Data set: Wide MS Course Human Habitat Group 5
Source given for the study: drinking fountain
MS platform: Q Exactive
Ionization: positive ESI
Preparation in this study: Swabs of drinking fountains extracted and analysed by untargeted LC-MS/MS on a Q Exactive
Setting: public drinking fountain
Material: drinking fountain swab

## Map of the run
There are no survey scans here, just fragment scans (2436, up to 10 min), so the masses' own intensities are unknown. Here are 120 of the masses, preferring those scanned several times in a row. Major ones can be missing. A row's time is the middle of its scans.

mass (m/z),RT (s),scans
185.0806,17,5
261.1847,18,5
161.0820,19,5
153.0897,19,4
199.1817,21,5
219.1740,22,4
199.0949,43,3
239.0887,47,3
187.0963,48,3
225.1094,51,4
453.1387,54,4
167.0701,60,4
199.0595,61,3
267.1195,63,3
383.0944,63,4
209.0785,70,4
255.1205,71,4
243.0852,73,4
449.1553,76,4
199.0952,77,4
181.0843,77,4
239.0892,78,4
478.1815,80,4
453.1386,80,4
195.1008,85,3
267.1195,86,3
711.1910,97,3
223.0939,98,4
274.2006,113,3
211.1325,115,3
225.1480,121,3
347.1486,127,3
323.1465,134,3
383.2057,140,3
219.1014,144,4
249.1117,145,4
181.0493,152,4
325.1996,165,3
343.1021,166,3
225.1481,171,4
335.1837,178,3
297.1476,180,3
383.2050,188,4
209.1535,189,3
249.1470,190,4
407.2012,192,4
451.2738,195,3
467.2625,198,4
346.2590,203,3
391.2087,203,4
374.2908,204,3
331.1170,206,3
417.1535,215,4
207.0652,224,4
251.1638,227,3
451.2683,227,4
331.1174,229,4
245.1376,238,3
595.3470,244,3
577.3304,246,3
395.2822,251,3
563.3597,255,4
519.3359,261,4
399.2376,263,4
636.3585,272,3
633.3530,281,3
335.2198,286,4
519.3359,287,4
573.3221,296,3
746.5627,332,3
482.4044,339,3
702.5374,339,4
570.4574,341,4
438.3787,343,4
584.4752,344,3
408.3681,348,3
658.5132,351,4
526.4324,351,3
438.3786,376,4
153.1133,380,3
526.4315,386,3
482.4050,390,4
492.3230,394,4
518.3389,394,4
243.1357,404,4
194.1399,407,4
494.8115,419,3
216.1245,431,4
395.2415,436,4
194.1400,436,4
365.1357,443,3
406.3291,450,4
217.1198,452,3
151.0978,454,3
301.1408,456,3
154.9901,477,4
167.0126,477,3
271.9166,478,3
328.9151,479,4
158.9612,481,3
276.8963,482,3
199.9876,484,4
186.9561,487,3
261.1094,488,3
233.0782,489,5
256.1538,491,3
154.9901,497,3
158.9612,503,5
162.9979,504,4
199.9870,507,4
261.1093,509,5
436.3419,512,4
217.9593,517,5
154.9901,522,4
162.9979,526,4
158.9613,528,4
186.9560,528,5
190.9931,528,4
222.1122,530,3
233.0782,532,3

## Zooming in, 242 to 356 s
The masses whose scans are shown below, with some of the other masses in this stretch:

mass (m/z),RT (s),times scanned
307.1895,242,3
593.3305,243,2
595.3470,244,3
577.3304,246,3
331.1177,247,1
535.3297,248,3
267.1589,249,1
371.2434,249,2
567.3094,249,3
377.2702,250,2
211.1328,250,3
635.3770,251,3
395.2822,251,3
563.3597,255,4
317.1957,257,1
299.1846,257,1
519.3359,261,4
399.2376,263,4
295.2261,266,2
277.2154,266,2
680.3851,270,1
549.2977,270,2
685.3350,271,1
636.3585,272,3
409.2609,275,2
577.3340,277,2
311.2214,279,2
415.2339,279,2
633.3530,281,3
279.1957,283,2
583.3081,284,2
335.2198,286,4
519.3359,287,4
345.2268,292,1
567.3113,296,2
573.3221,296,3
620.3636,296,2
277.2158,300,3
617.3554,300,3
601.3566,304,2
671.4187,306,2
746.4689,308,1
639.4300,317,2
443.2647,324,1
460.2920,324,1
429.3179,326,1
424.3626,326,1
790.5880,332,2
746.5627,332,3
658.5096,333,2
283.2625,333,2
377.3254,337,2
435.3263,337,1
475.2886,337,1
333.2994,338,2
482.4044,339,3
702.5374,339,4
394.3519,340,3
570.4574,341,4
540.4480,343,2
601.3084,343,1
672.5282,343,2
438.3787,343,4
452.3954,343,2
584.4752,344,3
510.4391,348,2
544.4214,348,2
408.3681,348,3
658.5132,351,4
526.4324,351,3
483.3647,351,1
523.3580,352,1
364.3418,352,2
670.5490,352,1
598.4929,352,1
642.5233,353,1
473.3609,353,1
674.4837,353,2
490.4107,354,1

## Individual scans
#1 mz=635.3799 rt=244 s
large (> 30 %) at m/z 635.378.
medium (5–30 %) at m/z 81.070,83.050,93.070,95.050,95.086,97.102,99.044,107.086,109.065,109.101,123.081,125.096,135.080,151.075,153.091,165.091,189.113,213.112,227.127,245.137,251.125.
Ion formula probably C35H55O10+. This scan alone may not settle the call.
Peak formulas, by exact mass:
  635.378 C35H55O10+ (precursor)
  227.127 C12H19O4+
  213.112 C11H17O4+
  189.113 C9H17O4+
  165.091 C10H13O2+
  151.075 C9H11O2+
  109.101 C8H13+
  109.065 C7H9O+
  107.086 C8H11+
  99.044 C5H7O2+
  97.102 C7H13+
  95.086 C7H11+
  95.050 C6H7O+
  93.070 C7H9+
  83.050 C5H7O+
  81.070 C6H9+

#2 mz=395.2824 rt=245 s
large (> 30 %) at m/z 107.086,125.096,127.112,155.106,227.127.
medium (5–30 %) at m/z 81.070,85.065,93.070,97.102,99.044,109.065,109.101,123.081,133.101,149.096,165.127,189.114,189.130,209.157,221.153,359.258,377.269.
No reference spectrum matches. Ranked ion formulas (unconfirmed): C20H43O5S+ 0.12. Small ions: 109.101 C8H13+, 109.065 C7H9O+, 107.086 C8H11+, 99.044 C5H7O2+, 97.102 C7H13+, 93.070 C7H9+, 85.065 C5H9O+, 81.070 C6H9+.

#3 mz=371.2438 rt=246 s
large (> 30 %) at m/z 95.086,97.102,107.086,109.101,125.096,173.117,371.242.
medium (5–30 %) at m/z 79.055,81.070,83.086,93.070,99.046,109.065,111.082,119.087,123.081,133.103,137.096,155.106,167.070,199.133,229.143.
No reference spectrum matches. Ranked ion formulas (unconfirmed): C20H35O6+ 0.71. If right, neutral C20H34O6, [M+H]+. Assuming C20H35O6+: assigned ions: 229.143 C12H21O4+, 199.133 C11H19O3+, 173.117 C9H17O3+, 167.070 C9H11O3+, 155.106 C9H15O2+, 137.096 C9H13O+, 109.101 C8H13+, 109.065 C7H9O+, 107.086 C8H11+, 97.102 C7H13+, 95.086 C7H11+, 93.070 C7H9+, 83.086 C6H11+, 81.070 C6H9+, 79.055 C6H7+.

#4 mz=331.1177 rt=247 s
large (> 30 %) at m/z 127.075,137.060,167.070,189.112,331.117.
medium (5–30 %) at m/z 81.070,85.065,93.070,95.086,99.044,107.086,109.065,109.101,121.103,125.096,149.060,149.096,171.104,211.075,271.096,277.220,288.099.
Ion C18H19O6+, likely [M+H]+ of C18H18O6; structure open. This scan alone may not settle the call.
Peak formulas, by exact mass:
  331.117 C18H19O6+ (precursor)
  288.099 C16H16O5+•
  271.096 C16H15O4+ loss of C2H4O2
  211.075 C14H11O2+ loss of C4H8O4
  167.070 C9H11O3+ loss of C9H8O3
  149.060 C9H9O2+ loss of C9H10O4
  137.060 C8H9O2+ loss of C10H10O4
  127.075 C7H11O2+
  109.101 C8H13+
  109.065 C7H9O+
  107.086 C8H11+
  99.044 C5H7O2+
  95.086 C7H11+
  93.070 C7H9+
  85.065 C5H9O+
  81.070 C6H9+

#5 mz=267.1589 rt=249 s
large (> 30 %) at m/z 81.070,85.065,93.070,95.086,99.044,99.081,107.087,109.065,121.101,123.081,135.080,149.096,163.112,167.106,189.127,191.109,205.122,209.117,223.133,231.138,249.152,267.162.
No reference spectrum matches. Formula: undetermined. Losses from the precursor: 2 H2O to 231.138. Small ions: 109.065 C7H9O+, 99.081 C6H11O+, 99.044 C5H7O2+, 95.086 C7H11+, 93.070 C7H9+, 85.065 C5H9O+, 81.070 C6H9+.

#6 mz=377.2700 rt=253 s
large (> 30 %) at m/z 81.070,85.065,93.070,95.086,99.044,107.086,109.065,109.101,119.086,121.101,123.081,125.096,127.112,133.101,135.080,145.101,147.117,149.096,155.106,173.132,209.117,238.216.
Level 4: C23H37O4+.
Peak formulas, by exact mass:
  209.117 C12H17O3+ loss of C11H20O
  173.132 C13H17+
  155.106 C9H15O2+
  147.117 C11H15+
  145.101 C11H13+
  127.112 C8H15O+
  119.086 C9H11+
  109.101 C8H13+
  109.065 C7H9O+
  107.086 C8H11+
  99.044 C5H7O2+
  95.086 C7H11+
  93.070 C7H9+
  85.065 C5H9O+
  81.070 C6H9+

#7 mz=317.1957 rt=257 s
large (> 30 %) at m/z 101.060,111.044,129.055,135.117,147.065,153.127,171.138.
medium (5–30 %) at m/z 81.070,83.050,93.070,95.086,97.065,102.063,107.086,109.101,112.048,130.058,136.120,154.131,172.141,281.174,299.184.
Ion C16H29O6+, likely [M+H]+ of C16H28O6; structure open.
Peak formulas, by exact mass:
  299.184 C16H27O5+ loss of H2O
  281.174 C16H25O4+ loss of 2 H2O
  171.138 C10H19O2+ loss of C6H10O4
  153.127 C10H17O+ loss of C6H12O5
  147.065 C6H11O4+ loss of C10H18O2
  135.117 C10H15+ loss of C6H14O6
  129.055 C6H9O3+ loss of C10H20O3
  111.044 C6H7O2+
  109.101 C8H13+
  107.086 C8H11+
  101.060 C5H9O2+
  97.065 C6H9O+
  95.086 C7H11+
  93.070 C7H9+
  83.050 C5H7O+
  81.070 C6H9+

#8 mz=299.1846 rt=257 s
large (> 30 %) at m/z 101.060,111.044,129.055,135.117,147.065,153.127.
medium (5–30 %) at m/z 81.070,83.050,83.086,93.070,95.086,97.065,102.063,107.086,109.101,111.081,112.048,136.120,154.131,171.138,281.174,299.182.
Elutes with scan 7, and the two masses fit one molecule, C16H28O6, as [M+H]+ there and [M+H-H2O]+ here. So this ion is probably C16H27O5+.
Peak formulas, by exact mass:
  299.182 C16H27O5+ (precursor)
  281.174 C16H25O4+ loss of H2O
  171.138 C10H19O2+ loss of C6H8O3
  153.127 C10H17O+ loss of C6H10O4
  147.065 C6H11O4+ loss of C10H16O
  135.117 C10H15+ loss of C6H12O5
  129.055 C6H9O3+ loss of C10H18O2
  111.081 C7H11O+ loss of C9H16O4
  111.044 C6H7O2+ loss of C10H20O3
  109.101 C8H13+ loss of C8H14O5
  107.086 C8H11+ loss of C8H16O5
  101.060 C5H9O2+ loss of C11H18O3
  97.065 C6H9O+
  95.086 C7H11+
  93.070 C7H9+
  83.086 C6H11+
  83.050 C5H7O+
  81.070 C6H9+

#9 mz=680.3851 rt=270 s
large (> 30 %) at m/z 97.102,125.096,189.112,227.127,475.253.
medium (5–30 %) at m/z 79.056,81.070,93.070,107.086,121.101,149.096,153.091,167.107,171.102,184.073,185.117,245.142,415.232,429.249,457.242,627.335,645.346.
Ion formula C32H58NO14+; adduct and structure open.
Peak formulas, by exact mass:
  645.346 C32H53O13+ loss of H2O + NH3
  627.335 C32H51O12+ loss of 2 H2O + NH3
  475.253 C23H39O10+
  457.242 C23H37O9+
  429.249 C22H37O8+
  415.232 C21H35O8+
  245.142 C15H19NO2+•
  227.127 C12H19O4+
  189.112 C9H17O4+
  185.117 C10H17O3+
  171.102 C9H15O3+
  167.107 C10H15O2+
  107.086 C8H11+
  97.102 C7H13+
  93.070 C7H9+
  81.070 C6H9+

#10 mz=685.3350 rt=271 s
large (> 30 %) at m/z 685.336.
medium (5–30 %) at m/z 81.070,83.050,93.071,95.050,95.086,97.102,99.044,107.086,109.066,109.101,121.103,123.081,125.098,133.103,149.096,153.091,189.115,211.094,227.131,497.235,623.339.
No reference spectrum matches. Formula: undetermined. Small ions: 109.101 C8H13+, 107.086 C8H11+, 99.044 C5H7O2+, 97.102 C7H13+, 95.086 C7H11+, 95.050 C6H7O+, 83.050 C5H7O+, 81.070 C6H9+.

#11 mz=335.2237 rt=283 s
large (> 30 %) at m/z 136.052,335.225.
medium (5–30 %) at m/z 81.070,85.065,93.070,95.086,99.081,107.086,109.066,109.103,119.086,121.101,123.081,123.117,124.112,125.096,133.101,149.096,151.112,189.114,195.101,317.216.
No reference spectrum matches. Formula: undetermined. Small ions: 124.112 C8H14N+, 123.117 C9H15+, 119.086 C9H11+, 107.086 C8H11+, 99.081 C6H11O+, 95.086 C7H11+, 93.070 C7H9+, 85.065 C5H9O+, 81.070 C6H9+.

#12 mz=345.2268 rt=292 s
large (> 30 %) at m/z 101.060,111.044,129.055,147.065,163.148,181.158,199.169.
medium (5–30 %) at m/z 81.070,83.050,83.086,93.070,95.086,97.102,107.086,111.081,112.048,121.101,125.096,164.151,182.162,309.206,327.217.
Ion C18H33O6+, likely [M+H]+ of C18H32O6; structure open.
Ranked candidates for C18H32O6 [M+H]+:
  O=C(O)CCCCCCCCCCCOC(=O)CCCCC(=O)O (in silico) 0.12
  none of these 0.88
Peak formulas, by exact mass:
  327.217 C18H31O5+ loss of H2O
  309.206 C18H29O4+ loss of 2 H2O
  199.169 C12H23O2+ loss of C6H10O4
  181.158 C12H21O+ loss of C6H12O5
  163.148 C12H19+ loss of C6H14O6
  147.065 C6H11O4+ loss of C12H22O2
  129.055 C6H9O3+
  111.081 C7H11O+
  111.044 C6H7O2+
  107.086 C8H11+
  101.060 C5H9O2+
  97.102 C7H13+
  95.086 C7H11+
  93.070 C7H9+
  83.086 C6H11+
  83.050 C5H7O+
  81.070 C6H9+

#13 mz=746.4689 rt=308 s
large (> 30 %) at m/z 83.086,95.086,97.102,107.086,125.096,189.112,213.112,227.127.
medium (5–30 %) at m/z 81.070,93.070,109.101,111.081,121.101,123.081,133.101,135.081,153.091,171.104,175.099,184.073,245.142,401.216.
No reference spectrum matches. Ranked ion formulas (unconfirmed): C38H68NO13+ 0.45. Small ions: 111.081 C7H11O+, 109.101 C8H13+, 107.086 C8H11+, 97.102 C7H13+, 95.086 C7H11+, 93.070 C7H9+, 83.086 C6H11+, 81.070 C6H9+.

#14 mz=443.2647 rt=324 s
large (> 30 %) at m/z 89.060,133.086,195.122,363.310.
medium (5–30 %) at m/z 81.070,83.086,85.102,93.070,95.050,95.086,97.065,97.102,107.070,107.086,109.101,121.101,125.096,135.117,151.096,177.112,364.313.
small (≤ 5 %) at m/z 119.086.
Ion formula probably C20H43O8S+.
Ranked candidates for C20H42O8S [M+H]+:
  CCCCCCCCCCCCOCCOCCOCCOCCOS(=O)(=O)O 0.38
  none of these 0.62
Peak formulas, by exact mass:
  363.310 C20H43O5+ loss of SO3
  195.122 C8H19O5+
  177.112 C8H17O4+
  151.096 C6H15O4+
  135.117 C10H15+
  119.086 C9H11+
  109.101 C8H13+
  107.086 C8H11+
  107.070 C4H11O3+
  97.102 C7H13+
  97.065 C6H9O+
  95.086 C7H11+
  95.050 C6H7O+
  93.070 C7H9+
  89.060 C4H9O2+
  85.102 C6H13+
  83.086 C6H11+
  81.070 C6H9+

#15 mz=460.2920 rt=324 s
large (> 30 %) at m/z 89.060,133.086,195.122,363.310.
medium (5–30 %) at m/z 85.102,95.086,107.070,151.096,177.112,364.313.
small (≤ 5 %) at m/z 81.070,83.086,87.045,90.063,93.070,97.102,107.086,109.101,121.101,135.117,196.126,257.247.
Tentatively CCCCCCCCCCCCOCCOCCOCCOCCOS(=O)(=O)O or a related isomer (C20H42O8S, [M+NH4]+). This scan alone may not settle the call.
Peak formulas, by exact mass:
  363.310 C20H43O5+ loss of H3NO3S
  257.247 C16H33O2+
  195.122 C8H19O5+
  177.112 C8H17O4+
  151.096 C6H15O4+
  109.101 C8H13+
  107.086 C8H11+
  107.070 C4H11O3+
  97.102 C7H13+
  95.086 C7H11+
  93.070 C7H9+
  89.060 C4H9O2+
  85.102 C6H13+
  81.070 C6H9+

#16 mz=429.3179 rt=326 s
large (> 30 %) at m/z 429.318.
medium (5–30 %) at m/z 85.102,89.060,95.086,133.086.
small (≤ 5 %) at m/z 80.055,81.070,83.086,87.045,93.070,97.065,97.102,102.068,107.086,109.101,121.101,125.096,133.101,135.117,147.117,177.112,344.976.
Tentatively Laureth-5, CCCCCCCCCCCCOCCOCCOCCOCCOCCO or a related isomer (C22H46O6, [M+Na]+). This ion alone may not settle the call.
Peak formulas, by exact mass:
  429.318 C22H46NaO6+ (precursor)
  147.117 C11H15+
  135.117 C10H15+
  109.101 C8H13+
  107.086 C8H11+
  97.102 C7H13+
  97.065 C6H9O+
  95.086 C7H11+
  93.070 C7H9+
  87.045 C4H7O2+
  85.102 C6H13+
  83.086 C6H11+
  81.070 C6H9+

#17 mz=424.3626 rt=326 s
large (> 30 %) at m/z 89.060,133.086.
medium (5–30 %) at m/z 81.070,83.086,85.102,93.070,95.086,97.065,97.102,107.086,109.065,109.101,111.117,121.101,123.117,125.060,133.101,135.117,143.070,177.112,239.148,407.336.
Comes out with scan 16, and the two masses fit one molecule, C22H46O6, as [M+Na]+ there and [M+NH4]+ here. Tentatively Laureth-5, CCCCCCCCCCCCOCCOCCOCCOCCOCCO or a related isomer (C22H46O6, [M+NH4]+).
Peak formulas, by exact mass:
  407.336 C22H47O6+ loss of NH3
  239.148 C10H23O6+ loss of C12H27N
  143.070 C7H11O3+
  135.117 C10H15+
  125.060 C7H9O2+
  123.117 C9H15+
  111.117 C8H15+
  109.101 C8H13+
  109.065 C7H9O+
  107.086 C8H11+
  97.102 C7H13+
  97.065 C6H9O+
  95.086 C7H11+
  93.070 C7H9+
  85.102 C6H13+
  83.086 C6H11+
  81.070 C6H9+

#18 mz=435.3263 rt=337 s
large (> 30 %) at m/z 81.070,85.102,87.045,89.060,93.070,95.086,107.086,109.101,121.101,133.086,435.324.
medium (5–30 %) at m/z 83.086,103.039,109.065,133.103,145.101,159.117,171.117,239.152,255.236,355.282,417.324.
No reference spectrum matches. Formula: undetermined. Small ions: 171.117 C13H15+, 159.117 C12H15+, 145.101 C11H13+, 109.101 C8H13+, 109.065 C7H9O+, 107.086 C8H11+, 103.039 C4H7O3+, 95.086 C7H11+, 93.070 C7H9+, 89.060 C4H9O2+, 87.045 C4H7O2+, 85.102 C6H13+, 83.086 C6H11+, 81.070 C6H9+. Often a marker: 89.060 (polyethylene glycol unit); isomers are possible.

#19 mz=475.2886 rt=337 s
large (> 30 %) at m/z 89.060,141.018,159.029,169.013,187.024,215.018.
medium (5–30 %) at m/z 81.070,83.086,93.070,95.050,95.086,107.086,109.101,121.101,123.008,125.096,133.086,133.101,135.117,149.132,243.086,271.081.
Ion C24H43O9+, likely [M+H]+ of C24H42O9; structure open.
Peak formulas, by exact mass:
  243.086 C11H15O6+
  215.018 C8H7O7+
  187.024 C7H7O6+
  169.013 C7H5O5+
  159.029 C6H7O5+
  149.132 C11H17+
  141.018 C6H5O4+
  135.117 C10H15+
  109.101 C8H13+
  107.086 C8H11+
  95.086 C7H11+
  95.050 C6H7O+
  93.070 C7H9+
  89.060 C4H9O2+
  83.086 C6H11+
  81.070 C6H9+

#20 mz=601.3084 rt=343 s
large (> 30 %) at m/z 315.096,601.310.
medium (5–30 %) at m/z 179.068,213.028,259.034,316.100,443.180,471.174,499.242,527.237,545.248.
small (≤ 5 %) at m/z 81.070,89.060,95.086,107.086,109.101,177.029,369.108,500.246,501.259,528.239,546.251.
Ion C28H51NaO10P+, likely [M+Na]+ of C28H51O10P; structure open.
Peak formulas, by exact mass:
  601.310 C28H51NaO10P+ (precursor)
  545.248 C24H43NaO10P+ loss of C4H8
  527.237 C24H41NaO9P+ loss of C4H10O
  499.242 C23H41NaO8P+ loss of C5H10O2
  471.174 C20H33NaO9P+ loss of C8H18O
  443.180 C19H33NaO8P+ loss of C9H18O2
  369.108 C15H23NaO7P+
  315.096 C12H21NaO6P+
  259.034 C8H13NaO6P+
  213.028 C7H11NaO4P+
  179.068 C8H12NaO3+
  177.029 C4H11NaO4P+
  109.101 C8H13+
  107.086 C8H11+
  95.086 C7H11+
  89.060 C4H9O2+
  81.070 C6H9+

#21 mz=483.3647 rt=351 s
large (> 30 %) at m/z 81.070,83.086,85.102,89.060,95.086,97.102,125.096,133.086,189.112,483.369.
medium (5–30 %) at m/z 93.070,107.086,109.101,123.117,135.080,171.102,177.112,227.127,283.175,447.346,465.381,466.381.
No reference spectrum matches. Ranked ion formulas (unconfirmed): C28H51O6+ 0.34. Losses from the precursor: 2 H2O to 447.346. Small ions: 171.102 C9H15O3+, 123.117 C9H15+, 109.101 C8H13+, 107.086 C8H11+, 97.102 C7H13+, 95.086 C7H11+, 93.070 C7H9+, 89.060 C4H9O2+, 85.102 C6H13+, 83.086 C6H11+, 81.070 C6H9+. Often a marker: 89.060 (polyethylene glycol unit); isomers are possible.

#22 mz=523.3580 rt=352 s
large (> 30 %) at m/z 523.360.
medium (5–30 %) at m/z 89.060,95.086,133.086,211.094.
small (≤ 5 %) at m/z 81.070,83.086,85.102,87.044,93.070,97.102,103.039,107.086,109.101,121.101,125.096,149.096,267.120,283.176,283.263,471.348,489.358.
Ion formula probably C28H52NaO7+.
Peak formulas, by exact mass:
  523.360 C28H52NaO7+ (precursor)
  283.263 C18H35O2+
  283.176 C12H27O7+
  267.120 C12H20NaO5+
  211.094 C9H16NaO4+
  109.101 C8H13+
  107.086 C8H11+
  103.039 C4H7O3+
  97.102 C7H13+
  95.086 C7H11+
  93.070 C7H9+
  87.044 C4H7O2+
  85.102 C6H13+
  83.086 C6H11+
  81.070 C6H9+

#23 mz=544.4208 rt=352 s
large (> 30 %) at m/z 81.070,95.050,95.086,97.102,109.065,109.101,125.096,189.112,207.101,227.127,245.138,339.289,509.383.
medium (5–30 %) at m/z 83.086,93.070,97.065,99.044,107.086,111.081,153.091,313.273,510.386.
Ion formula probably C30H58NO7+.
Peak formulas, by exact mass:
  509.383 C30H53O6+ loss of H2O + NH3
  339.289 C21H39O3+
  313.273 C19H37O3+
  245.138 C12H21O5+
  227.127 C12H19O4+
  207.101 C12H15O3+
  189.112 C9H17O4+
  111.081 C7H11O+
  109.101 C8H13+
  109.065 C7H9O+
  107.086 C8H11+
  99.044 C5H7O2+
  97.102 C7H13+
  97.065 C6H9O+
  95.086 C7H11+
  95.050 C6H7O+
  93.070 C7H9+
  83.086 C6H11+
  81.070 C6H9+

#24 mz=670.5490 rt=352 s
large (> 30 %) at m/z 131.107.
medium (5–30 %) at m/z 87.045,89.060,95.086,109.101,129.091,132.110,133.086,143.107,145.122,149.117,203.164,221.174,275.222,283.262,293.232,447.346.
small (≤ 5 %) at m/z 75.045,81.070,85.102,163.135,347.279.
Ion formula probably C35H76NO10+. This scan alone may not settle the call.
Peak formulas, by exact mass:
  347.279 C19H39O5+
  293.232 C15H33O5+
  283.262 C18H35O2+
  275.222 C15H31O4+
  221.174 C11H25O4+
  203.164 C11H23O3+
  149.117 C7H17O3+
  145.122 C8H17O2+
  143.107 C8H15O2+
  131.107 C7H15O2+
  129.091 C7H13O2+
  109.101 C8H13+
  95.086 C7H11+
  87.045 C4H7O2+
  85.102 C6H13+
  81.070 C6H9+
  75.045 C3H7O2+

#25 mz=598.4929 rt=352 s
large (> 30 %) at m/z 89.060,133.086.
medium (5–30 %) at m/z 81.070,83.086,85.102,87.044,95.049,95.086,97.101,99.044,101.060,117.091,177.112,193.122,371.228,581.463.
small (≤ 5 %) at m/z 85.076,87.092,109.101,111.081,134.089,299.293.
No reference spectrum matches. Formula: undetermined. Small ions: 117.091 C6H13O2+, 101.060 C5H9O2+, 99.044 C5H7O2+, 97.101 C7H13+, 95.086 C7H11+, 95.049 C6H7O+, 89.060 C4H9O2+, 87.044 C4H7O2+, 85.102 C6H13+, 83.086 C6H11+, 81.070 C6H9+. Often a marker: 89.060 (polyethylene glycol unit); isomers are possible.

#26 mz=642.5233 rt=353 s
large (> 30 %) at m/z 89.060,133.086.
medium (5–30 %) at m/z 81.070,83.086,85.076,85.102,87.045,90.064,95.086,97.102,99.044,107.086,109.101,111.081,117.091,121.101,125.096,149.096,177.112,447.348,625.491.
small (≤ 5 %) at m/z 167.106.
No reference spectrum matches. Formula: undetermined. Small ions: 117.091 C6H13O2+, 111.081 C7H11O+, 109.101 C8H13+, 107.086 C8H11+, 99.044 C5H7O2+, 97.102 C7H13+, 95.086 C7H11+, 89.060 C4H9O2+, 87.045 C4H7O2+, 85.102 C6H13+, 85.076 C4H9N2+, 83.086 C6H11+, 81.070 C6H9+. Often a marker: 89.060 (polyethylene glycol unit); isomers are possible.

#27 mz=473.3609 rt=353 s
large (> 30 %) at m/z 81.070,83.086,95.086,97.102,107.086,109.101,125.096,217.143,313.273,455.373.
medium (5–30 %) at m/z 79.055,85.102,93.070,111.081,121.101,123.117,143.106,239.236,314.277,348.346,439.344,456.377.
Ion formula C30H49O4+; adduct and structure open. This scan alone may not settle the call.
Peak formulas, by exact mass:
  313.273 C19H37O3+ loss of C11H12O
  239.236 C16H31O+
  217.143 C11H21O4+
  143.106 C8H15O2+
  123.117 C9H15+
  111.081 C7H11O+
  109.101 C8H13+
  107.086 C8H11+
  97.102 C7H13+
  95.086 C7H11+
  93.070 C7H9+
  85.102 C6H13+
  83.086 C6H11+
  81.070 C6H9+
  79.055 C6H7+

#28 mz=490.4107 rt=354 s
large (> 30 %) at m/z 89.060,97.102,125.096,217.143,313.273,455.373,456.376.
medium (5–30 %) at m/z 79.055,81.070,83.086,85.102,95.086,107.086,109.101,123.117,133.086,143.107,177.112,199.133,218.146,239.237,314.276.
Ion formula probably C27H56NO6+.
Peak formulas, by exact mass:
  455.373 C27H51O5+ loss of H2O + NH3
  313.273 C19H37O3+ loss of C8H19NO3
  239.237 C16H31O+
  217.143 C11H21O4+
  199.133 C11H19O3+
  143.107 C8H15O2+
  123.117 C9H15+
  109.101 C8H13+
  107.086 C8H11+
  97.102 C7H13+
  95.086 C7H11+
  85.102 C6H13+
  83.086 C6H11+
  81.070 C6H9+
  79.055 C6H7+

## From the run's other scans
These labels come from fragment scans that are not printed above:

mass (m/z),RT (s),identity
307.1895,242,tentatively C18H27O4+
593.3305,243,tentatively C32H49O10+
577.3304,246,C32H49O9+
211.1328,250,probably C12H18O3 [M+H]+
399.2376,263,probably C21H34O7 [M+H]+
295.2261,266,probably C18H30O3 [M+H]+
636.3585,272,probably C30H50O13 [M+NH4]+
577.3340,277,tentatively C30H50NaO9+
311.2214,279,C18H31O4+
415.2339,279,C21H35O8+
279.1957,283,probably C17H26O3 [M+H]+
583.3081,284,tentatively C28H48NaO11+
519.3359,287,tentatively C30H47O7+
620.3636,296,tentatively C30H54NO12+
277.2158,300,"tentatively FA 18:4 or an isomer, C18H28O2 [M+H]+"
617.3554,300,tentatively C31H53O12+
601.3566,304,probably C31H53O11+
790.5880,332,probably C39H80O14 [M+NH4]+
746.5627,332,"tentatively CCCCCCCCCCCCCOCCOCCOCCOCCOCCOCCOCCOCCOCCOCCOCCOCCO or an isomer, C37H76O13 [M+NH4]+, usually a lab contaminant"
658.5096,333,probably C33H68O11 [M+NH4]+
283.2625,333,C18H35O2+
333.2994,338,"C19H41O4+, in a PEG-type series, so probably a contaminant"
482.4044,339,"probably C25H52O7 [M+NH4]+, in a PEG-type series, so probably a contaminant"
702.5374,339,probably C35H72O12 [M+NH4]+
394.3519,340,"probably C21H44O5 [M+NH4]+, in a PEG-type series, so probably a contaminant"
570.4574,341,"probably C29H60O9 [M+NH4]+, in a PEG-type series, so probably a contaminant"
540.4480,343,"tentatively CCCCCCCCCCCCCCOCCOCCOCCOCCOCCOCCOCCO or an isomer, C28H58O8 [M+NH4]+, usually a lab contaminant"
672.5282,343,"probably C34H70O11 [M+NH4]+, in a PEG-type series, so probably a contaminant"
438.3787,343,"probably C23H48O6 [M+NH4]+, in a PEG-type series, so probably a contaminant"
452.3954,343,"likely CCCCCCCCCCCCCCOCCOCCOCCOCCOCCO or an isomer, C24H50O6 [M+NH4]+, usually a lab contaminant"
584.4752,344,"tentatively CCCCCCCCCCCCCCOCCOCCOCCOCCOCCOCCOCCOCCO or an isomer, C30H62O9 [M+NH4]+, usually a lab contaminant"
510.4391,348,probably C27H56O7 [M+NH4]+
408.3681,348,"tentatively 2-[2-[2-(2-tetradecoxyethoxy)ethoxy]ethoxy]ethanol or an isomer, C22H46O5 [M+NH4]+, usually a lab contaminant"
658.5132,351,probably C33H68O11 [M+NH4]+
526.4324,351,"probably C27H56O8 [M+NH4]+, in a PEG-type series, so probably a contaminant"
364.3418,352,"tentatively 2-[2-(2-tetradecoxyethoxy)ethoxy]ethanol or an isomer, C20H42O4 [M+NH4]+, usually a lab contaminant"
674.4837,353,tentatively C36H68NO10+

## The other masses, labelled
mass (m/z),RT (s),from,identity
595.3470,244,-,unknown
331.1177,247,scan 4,probably C18H18O6 [M+H]+
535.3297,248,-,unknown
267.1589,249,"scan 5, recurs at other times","unknown (perhaps background, or a peak's tail)"
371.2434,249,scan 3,unknown
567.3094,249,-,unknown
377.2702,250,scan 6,C23H37O4+
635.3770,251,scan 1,tentatively C35H55O10+
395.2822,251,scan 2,unknown
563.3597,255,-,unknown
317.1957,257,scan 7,probably C16H28O6 [M+H]+
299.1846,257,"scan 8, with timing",probably [M+H-H2O]+ of the molecule that gives 317.1957 (C16H28O6)
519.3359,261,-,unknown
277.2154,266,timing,probably [M+H-H2O]+ of the molecule that gives 295.2261 (C18H30O3)
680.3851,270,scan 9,C32H58NO14+
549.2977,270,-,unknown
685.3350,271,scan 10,unknown
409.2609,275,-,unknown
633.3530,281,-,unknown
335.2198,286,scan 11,unknown
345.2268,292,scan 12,probably C18H32O6 [M+H]+
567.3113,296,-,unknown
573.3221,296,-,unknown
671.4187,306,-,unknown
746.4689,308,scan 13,unknown
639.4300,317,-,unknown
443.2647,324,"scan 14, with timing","probably [M+H]+ of the molecule that gives 460.2920 (tentatively CCCCCCCCCCCCOCCOCCOCCOCCOS(=O)(=O)O or an isomer), usually a lab contaminant"
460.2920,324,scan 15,"tentatively CCCCCCCCCCCCOCCOCCOCCOCCOS(=O)(=O)O or an isomer, C20H42O8S [M+NH4]+, usually a lab contaminant"
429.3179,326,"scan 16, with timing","probably [M+Na]+ of the molecule that gives 424.3626 (tentatively Laureth-5 or an isomer), usually a lab contaminant"
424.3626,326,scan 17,"tentatively Laureth-5 or an isomer, C22H46O6 [M+NH4]+, usually a lab contaminant"
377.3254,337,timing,"probably [M+H]+ of the molecule that gives 394.3519 (C21H44O5), in a PEG-type series, so probably a contaminant"
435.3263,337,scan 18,unknown
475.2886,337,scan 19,probably C24H42O9 [M+H]+
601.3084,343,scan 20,probably C28H51O10P [M+Na]+
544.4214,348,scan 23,tentatively C30H58NO7+
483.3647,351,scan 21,unknown
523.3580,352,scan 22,tentatively C28H52NaO7+
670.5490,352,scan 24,tentatively C35H76NO10+
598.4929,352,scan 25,unknown
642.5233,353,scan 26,unknown
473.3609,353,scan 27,probably C30H49O4+
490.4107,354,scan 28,tentatively C27H56NO6+

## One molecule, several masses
- At 257 s, 2 masses probably come from one molecule, C16H28O6: 317.1957 [M+H]+ and 299.1846 [M+H-H2O]+.
- At 266 s, 2 masses probably come from one molecule, C18H30O3: 295.2261 [M+H]+ and 277.2154 [M+H-H2O]+.
- At 324 s, 2 masses probably come from one molecule, tentatively CCCCCCCCCCCCOCCOCCOCCOCCOS(=O)(=O)O or an isomer (C20H42O8S), usually a lab contaminant: 460.2920 [M+NH4]+ and 443.2647 [M+H]+.
- At 326 s, 2 masses probably come from one molecule, tentatively Laureth-5 or an isomer (C22H46O6), usually a lab contaminant: 424.3626 [M+NH4]+ and 429.3179 [M+Na]+.
- At 340 s, 2 masses probably come from one molecule, C21H44O5, in a PEG-type series, so probably a contaminant: 394.3519 [M+NH4]+ and 377.3254 [M+H]+.